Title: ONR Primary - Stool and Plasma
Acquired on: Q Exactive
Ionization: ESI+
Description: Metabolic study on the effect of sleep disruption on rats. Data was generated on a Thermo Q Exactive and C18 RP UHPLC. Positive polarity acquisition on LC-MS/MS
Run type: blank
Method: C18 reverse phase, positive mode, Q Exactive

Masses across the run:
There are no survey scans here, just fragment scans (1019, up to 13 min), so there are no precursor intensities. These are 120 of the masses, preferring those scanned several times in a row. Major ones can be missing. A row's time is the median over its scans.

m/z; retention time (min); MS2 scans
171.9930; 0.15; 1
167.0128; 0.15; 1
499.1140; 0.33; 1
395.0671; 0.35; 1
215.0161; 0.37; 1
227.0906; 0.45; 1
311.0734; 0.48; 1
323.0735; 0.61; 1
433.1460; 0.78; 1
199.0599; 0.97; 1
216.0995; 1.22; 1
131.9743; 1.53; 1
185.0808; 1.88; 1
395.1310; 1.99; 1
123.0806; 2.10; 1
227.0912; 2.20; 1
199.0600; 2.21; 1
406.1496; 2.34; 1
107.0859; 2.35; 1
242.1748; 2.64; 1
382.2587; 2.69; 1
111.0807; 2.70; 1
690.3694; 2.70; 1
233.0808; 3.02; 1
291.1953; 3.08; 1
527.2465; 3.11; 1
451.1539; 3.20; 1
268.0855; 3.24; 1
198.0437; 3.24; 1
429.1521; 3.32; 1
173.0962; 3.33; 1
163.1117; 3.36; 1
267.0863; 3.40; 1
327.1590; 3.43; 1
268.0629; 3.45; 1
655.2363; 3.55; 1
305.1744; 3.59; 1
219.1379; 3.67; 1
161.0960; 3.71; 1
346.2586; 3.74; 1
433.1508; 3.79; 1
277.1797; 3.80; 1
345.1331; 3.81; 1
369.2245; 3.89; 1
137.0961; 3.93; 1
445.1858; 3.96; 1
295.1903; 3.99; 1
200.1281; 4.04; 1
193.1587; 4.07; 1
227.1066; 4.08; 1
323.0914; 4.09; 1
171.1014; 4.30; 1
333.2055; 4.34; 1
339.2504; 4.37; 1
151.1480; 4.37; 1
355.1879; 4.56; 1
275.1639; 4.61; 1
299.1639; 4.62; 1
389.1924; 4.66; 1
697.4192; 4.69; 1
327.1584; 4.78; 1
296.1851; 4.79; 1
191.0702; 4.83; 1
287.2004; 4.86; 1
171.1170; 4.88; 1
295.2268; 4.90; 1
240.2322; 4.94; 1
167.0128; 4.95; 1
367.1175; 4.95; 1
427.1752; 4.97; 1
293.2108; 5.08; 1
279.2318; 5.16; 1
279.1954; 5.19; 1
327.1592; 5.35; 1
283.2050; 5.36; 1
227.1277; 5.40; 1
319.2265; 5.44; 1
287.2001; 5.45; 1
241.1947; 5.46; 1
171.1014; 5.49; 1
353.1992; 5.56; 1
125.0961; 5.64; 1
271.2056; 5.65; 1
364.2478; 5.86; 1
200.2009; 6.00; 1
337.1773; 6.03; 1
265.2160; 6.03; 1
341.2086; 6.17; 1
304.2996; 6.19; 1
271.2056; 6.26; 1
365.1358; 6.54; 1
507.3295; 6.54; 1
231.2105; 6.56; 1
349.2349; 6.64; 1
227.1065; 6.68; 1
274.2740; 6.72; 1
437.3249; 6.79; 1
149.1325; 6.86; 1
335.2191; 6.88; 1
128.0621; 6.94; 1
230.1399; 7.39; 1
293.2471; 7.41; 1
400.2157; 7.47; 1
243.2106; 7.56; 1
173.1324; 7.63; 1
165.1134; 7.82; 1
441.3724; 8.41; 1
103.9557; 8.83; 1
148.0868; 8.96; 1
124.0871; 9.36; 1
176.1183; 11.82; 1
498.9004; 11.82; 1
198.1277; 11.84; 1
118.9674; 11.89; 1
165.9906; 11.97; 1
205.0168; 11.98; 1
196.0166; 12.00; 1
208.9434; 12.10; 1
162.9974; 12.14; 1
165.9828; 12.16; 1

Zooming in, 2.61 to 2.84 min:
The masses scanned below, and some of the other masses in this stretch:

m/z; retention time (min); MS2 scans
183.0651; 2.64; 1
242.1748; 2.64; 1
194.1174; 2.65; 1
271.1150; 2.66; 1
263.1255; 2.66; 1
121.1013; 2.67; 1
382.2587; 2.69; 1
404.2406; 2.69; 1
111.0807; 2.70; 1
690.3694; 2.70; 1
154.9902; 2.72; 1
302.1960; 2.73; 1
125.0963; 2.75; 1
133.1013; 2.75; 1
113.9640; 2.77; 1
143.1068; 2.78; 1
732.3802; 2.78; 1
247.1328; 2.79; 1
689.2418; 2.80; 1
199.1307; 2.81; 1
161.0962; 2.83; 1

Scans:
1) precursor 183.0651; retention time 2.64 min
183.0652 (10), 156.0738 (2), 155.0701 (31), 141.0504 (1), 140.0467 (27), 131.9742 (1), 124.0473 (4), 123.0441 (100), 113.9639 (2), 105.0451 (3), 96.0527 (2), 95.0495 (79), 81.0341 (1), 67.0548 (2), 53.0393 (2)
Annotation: [M+H]+, C9H10O4, COc1cc(C=O)cc(OC)c1O, Syringaldehyde [level 2].
Peaks:
  53.0393 C4H5+
  67.0548 C5H7+
  81.0341 C5H5O+
  95.0495 C6H7O+
  123.0441 C7H7O2+
  140.0467 C7H8O3+•
  155.0701 C8H11O3+
  183.0652 C9H11O4+ precursor

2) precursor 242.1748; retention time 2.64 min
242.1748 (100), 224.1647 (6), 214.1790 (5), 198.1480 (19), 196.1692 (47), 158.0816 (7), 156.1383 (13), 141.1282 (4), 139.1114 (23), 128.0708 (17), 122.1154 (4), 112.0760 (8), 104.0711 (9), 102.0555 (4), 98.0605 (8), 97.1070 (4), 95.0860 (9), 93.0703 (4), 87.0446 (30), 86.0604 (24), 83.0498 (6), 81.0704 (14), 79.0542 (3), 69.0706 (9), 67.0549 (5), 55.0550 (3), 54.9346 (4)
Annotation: The ion is C13H24NO3+.
Peaks:
  55.0550 C4H7+
  67.0549 C5H7+
  69.0706 C5H9+
  79.0542 C6H7+
  81.0704 C6H9+
  83.0498 C5H7O+
  86.0604 C4H8NO+
  87.0446 C4H7O2+
  93.0703 C7H9+
  95.0860 C7H11+
  98.0605 C5H8NO+
  102.0555 C4H8NO2+
  104.0711 C4H10NO2+
  112.0760 C6H10NO+
  128.0708 C6H10NO2+
  139.1114 C9H15O+
  141.1282 C9H17O+
  156.1383 C9H18NO+
  158.0816 C7H12NO3+
  196.1692 C12H22NO+
  224.1647 C13H22NO2+
  242.1748 C13H24NO3+ precursor

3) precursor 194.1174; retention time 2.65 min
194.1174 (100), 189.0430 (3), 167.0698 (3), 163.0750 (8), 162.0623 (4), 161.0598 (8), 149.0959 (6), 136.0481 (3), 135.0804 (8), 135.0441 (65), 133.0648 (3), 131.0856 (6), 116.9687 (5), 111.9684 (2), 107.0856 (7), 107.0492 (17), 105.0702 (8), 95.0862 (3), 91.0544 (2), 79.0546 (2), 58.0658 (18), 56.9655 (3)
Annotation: The ion is C11H16NO2+.
Peaks:
  58.0658 C3H8N+
  95.0862 C7H11+
  105.0702 C8H9+
  107.0492 C7H7O+
  107.0856 C8H11+
  131.0856 C10H11+
  133.0648 C9H9O+
  135.0441 C8H7O2+
  135.0804 C9H11O+
  149.0959 C10H13O+
  163.0750 C10H11O2+
  194.1174 C11H16NO2+ precursor

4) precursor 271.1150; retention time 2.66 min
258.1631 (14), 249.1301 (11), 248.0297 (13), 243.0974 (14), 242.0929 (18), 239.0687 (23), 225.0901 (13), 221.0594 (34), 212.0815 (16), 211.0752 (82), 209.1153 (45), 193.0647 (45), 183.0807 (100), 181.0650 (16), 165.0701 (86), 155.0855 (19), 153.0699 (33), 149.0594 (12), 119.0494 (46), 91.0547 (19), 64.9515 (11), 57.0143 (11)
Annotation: Small ions: 155.0855 C12H11+, 91.0547 C7H7+. Possible markers: 91.0547 (benzyl or tropylium).

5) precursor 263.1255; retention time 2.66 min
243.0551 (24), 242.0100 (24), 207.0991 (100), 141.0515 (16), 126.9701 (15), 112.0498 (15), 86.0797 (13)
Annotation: Tentative composition C13H20NaO4+. This ion alone may not settle the call.
Peaks:
  207.0991 C10H16NaO3+

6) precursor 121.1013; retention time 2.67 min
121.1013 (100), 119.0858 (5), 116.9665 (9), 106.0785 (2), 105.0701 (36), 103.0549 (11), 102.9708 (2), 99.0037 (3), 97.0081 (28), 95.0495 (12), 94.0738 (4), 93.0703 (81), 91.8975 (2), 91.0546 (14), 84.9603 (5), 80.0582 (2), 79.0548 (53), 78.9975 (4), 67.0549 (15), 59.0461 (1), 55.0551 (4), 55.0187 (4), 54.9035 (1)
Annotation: The ion is C9H13+.
Peaks:
  55.0551 C4H7+
  67.0549 C5H7+
  79.0548 C6H7+
  91.0546 C7H7+
  93.0703 C7H9+
  105.0701 C8H9+
  121.1013 C9H13+ precursor

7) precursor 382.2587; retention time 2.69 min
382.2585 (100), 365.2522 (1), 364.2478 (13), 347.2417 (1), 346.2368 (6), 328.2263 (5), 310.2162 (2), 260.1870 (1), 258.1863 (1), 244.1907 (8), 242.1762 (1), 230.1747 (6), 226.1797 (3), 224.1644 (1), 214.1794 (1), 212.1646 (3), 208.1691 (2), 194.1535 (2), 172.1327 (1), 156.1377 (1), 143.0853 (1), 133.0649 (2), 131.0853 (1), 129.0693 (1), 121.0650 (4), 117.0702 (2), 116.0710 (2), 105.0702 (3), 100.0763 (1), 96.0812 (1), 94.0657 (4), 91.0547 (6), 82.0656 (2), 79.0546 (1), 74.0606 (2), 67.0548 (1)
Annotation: C21H36NO5+; most likely C21H35NO5 as [M+H]+. No structure assigned.
Peaks:
  67.0548 C5H7+
  74.0606 C3H8NO+
  79.0546 C6H7+
  82.0656 C5H8N+
  91.0547 C7H7+
  94.0657 C6H8N+
  96.0812 C6H10N+
  100.0763 C5H10NO+
  105.0702 C8H9+
  116.0710 C5H10NO2+
  117.0702 C9H9+
  121.0650 C8H9O+
  129.0693 C10H9+
  131.0853 C10H11+
  133.0649 C9H9O+
  143.0853 C11H11+
  156.1377 C9H18NO+
  172.1327 C9H18NO2+
  194.1535 C12H20NO+
  208.1691 C13H22NO+
  212.1646 C12H22NO2+
  224.1644 C13H22NO2+
  226.1797 C13H24NO2+
  230.1747 C12H24NO3+
  242.1762 C13H24NO3+
  244.1907 C13H26NO3+
  260.1870 C13H26NO4+
  310.2162 C21H28NO+
  364.2478 C21H34NO4+
  382.2585 C21H36NO5+ precursor

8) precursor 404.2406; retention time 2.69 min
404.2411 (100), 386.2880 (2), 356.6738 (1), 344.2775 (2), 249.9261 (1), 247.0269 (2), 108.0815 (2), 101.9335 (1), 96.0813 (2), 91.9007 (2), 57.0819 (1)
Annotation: Comes out with scan 7, and together they fit one molecule, C21H35NO5, as [M+H]+ there and [M+Na]+ here. The ion is then C21H35NNaO5+.

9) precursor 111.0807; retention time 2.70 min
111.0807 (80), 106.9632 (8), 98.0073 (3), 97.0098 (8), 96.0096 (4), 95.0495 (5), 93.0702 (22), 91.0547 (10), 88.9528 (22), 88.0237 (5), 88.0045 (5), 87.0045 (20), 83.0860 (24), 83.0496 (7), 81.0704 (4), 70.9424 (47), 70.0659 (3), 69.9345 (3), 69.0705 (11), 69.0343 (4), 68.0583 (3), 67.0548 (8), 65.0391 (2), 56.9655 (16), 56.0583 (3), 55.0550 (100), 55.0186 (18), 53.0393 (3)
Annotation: The ion is C7H11O+.
Peaks:
  55.0186 C3H3O+
  55.0550 C4H7+
  67.0548 C5H7+
  69.0705 C5H9+
  81.0704 C6H9+
  83.0496 C5H7O+
  83.0860 C6H11+
  93.0702 C7H9+
  95.0495 C6H7O+
  111.0807 C7H11O+ precursor

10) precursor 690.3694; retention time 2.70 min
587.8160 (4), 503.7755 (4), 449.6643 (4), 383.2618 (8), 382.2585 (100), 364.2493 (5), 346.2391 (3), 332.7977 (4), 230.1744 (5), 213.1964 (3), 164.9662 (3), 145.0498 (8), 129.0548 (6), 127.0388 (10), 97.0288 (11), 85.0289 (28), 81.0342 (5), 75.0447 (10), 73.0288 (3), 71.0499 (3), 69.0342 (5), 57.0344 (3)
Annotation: Small ions: 145.0498 C6H9O4+, 129.0548 C6H9O3+, 127.0388 C6H7O3+, 97.0288 C5H5O2+, 85.0289 C4H5O2+, 75.0447 C3H7O2+, 69.0342 C4H5O+.

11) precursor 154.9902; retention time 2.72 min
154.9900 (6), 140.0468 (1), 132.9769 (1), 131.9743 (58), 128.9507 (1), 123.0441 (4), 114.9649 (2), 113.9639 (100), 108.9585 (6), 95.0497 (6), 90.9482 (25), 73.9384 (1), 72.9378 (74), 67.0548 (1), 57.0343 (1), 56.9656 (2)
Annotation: Likely inorganic or metal-containing ion.

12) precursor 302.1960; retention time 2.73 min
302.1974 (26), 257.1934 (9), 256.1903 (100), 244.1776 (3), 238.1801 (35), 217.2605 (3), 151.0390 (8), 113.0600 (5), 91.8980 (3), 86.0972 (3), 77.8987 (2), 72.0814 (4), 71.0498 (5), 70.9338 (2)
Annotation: C15H28NO5+; most likely C15H27NO5 as [M+H]+. No structure assigned.
Peaks:
  71.0498 C4H7O+
  113.0600 C6H9O2+
  151.0390 C8H7O3+
  238.1801 C14H24NO2+
  256.1903 C14H26NO3+
  302.1974 C15H28NO5+ precursor

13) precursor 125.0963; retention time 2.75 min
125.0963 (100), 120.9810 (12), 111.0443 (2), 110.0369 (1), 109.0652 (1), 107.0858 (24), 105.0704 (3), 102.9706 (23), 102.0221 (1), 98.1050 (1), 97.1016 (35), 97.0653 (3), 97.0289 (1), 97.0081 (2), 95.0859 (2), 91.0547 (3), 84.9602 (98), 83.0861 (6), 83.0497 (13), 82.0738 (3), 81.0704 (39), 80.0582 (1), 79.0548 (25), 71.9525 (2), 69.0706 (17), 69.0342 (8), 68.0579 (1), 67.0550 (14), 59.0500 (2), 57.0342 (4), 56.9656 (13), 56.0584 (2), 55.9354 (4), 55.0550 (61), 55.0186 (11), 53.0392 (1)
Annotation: C8H13O+; most likely C8H12O as [M+H]+. No structure assigned.
Peaks:
  55.0186 C3H3O+
  55.0550 C4H7+
  67.0550 C5H7+
  69.0342 C4H5O+
  69.0706 C5H9+
  79.0548 C6H7+
  81.0704 C6H9+
  83.0497 C5H7O+
  83.0861 C6H11+
  97.1016 C7H13+
  107.0858 C8H11+
  125.0963 C8H13O+ precursor

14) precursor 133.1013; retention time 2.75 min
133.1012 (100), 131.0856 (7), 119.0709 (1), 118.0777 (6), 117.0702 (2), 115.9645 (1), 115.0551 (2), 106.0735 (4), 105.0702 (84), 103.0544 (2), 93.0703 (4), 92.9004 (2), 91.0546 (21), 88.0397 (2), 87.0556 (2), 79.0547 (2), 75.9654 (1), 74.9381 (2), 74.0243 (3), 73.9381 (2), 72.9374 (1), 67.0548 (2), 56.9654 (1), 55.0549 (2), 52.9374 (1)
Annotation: The ion is C10H13+.
Peaks:
  91.0546 C7H7+
  93.0703 C7H9+
  105.0702 C8H9+
  133.1012 C10H13+ precursor

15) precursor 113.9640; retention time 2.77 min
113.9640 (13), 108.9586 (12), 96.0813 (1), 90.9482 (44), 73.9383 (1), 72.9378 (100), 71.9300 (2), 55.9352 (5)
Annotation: Reads as iron adduct ion (FeC2H4NO+).

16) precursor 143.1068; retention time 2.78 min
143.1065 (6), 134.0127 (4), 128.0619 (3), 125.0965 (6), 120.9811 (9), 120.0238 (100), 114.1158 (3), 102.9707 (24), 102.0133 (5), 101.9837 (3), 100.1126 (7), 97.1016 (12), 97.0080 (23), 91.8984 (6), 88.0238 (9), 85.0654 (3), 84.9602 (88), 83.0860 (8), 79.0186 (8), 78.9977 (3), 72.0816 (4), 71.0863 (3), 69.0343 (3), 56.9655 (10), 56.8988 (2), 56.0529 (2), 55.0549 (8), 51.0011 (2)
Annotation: The ion is C8H15O2+. This scan alone may not settle the call. Much of the strong signal is not assigned to this ion.

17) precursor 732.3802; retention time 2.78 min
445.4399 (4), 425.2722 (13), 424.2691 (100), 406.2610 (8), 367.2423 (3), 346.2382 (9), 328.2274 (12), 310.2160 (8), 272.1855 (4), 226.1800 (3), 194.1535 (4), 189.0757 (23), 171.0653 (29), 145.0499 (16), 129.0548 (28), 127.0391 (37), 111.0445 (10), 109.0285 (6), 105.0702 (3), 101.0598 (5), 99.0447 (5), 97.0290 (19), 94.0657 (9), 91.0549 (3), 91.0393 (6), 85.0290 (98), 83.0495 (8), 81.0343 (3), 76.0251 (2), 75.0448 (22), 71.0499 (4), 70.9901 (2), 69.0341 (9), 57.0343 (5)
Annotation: Tentative composition C35H58NO15+.
Peaks:
  57.0343 C3H5O+
  69.0341 C4H5O+
  75.0448 C3H7O2+
  83.0495 C5H7O+
  85.0290 C4H5O2+
  91.0393 C3H7O3+
  94.0657 C6H8N+
  97.0290 C5H5O2+
  99.0447 C5H7O2+
  101.0598 C5H9O2+
  109.0285 C6H5O2+
  111.0445 C6H7O2+
  127.0391 C6H7O3+
  129.0548 C6H9O3+
  145.0499 C6H9O4+
  171.0653 C8H11O4+
  189.0757 C8H13O5+
  194.1535 C12H20NO+
  328.2274 C21H30NO2+
  346.2382 C21H32NO3+
  424.2691 C23H38NO6+

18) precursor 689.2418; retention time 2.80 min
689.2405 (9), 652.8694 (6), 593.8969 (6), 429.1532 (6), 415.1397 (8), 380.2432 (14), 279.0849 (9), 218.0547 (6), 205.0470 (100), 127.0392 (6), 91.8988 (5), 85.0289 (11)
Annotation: Tentative composition C32H42NaO15+.
Peaks:
  85.0289 C4H5O2+
  127.0392 C6H7O3+
  205.0470 C9H10NaO4+
  279.0849 C12H16NaO6+
  415.1397 C22H23O8+
  429.1532 C21H26NaO8+
  689.2405 C32H42NaO15+ precursor

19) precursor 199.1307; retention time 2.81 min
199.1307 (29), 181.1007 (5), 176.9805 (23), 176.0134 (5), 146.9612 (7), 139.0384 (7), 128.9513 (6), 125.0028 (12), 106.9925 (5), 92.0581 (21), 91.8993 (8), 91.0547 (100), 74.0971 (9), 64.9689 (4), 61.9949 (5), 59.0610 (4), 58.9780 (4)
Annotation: Tentative composition C14H16N+. The selected precursor is its M+1 isotope peak.

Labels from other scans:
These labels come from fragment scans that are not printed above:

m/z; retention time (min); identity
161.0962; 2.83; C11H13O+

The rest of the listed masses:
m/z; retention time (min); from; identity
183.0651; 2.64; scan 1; putatively Syringaldehyde, C9H10O4 [M+H]+
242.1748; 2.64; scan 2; C13H24NO3+
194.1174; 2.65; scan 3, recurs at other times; C11H16NO2+ (perhaps background, or a peak's tail)
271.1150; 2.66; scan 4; unknown
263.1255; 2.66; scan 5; tentatively C13H20NaO4+
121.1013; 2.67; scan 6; C9H13+
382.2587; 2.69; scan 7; probably C21H35NO5 [M+H]+
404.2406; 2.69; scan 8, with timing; probably [M+Na]+ of the molecule that gives 382.2587 (C21H35NO5)
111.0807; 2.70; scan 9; C7H11O+
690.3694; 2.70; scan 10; unknown
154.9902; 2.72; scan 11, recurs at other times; probably an inorganic or metal-containing ion (perhaps background, or a peak's tail)
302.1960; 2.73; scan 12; probably C15H27NO5 [M+H]+
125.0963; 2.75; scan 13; probably C8H12O [M+H]+
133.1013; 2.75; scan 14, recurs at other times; C10H13+ (perhaps background, or a peak's tail)
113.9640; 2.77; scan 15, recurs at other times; probably an iron adduct ion (perhaps background, or a peak's tail)
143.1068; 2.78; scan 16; probably C8H15O2+ (the spectrum may be mixed)
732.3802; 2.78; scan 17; tentatively C35H58NO15+
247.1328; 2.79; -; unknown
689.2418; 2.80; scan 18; tentatively C32H42NaO15+
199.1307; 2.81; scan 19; perhaps an isotope peak of C14H16N+

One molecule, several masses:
- At 2.69 min, 2 masses probably come from one molecule, C21H35NO5: 382.2587 [M+H]+ and 404.2406 [M+Na]+.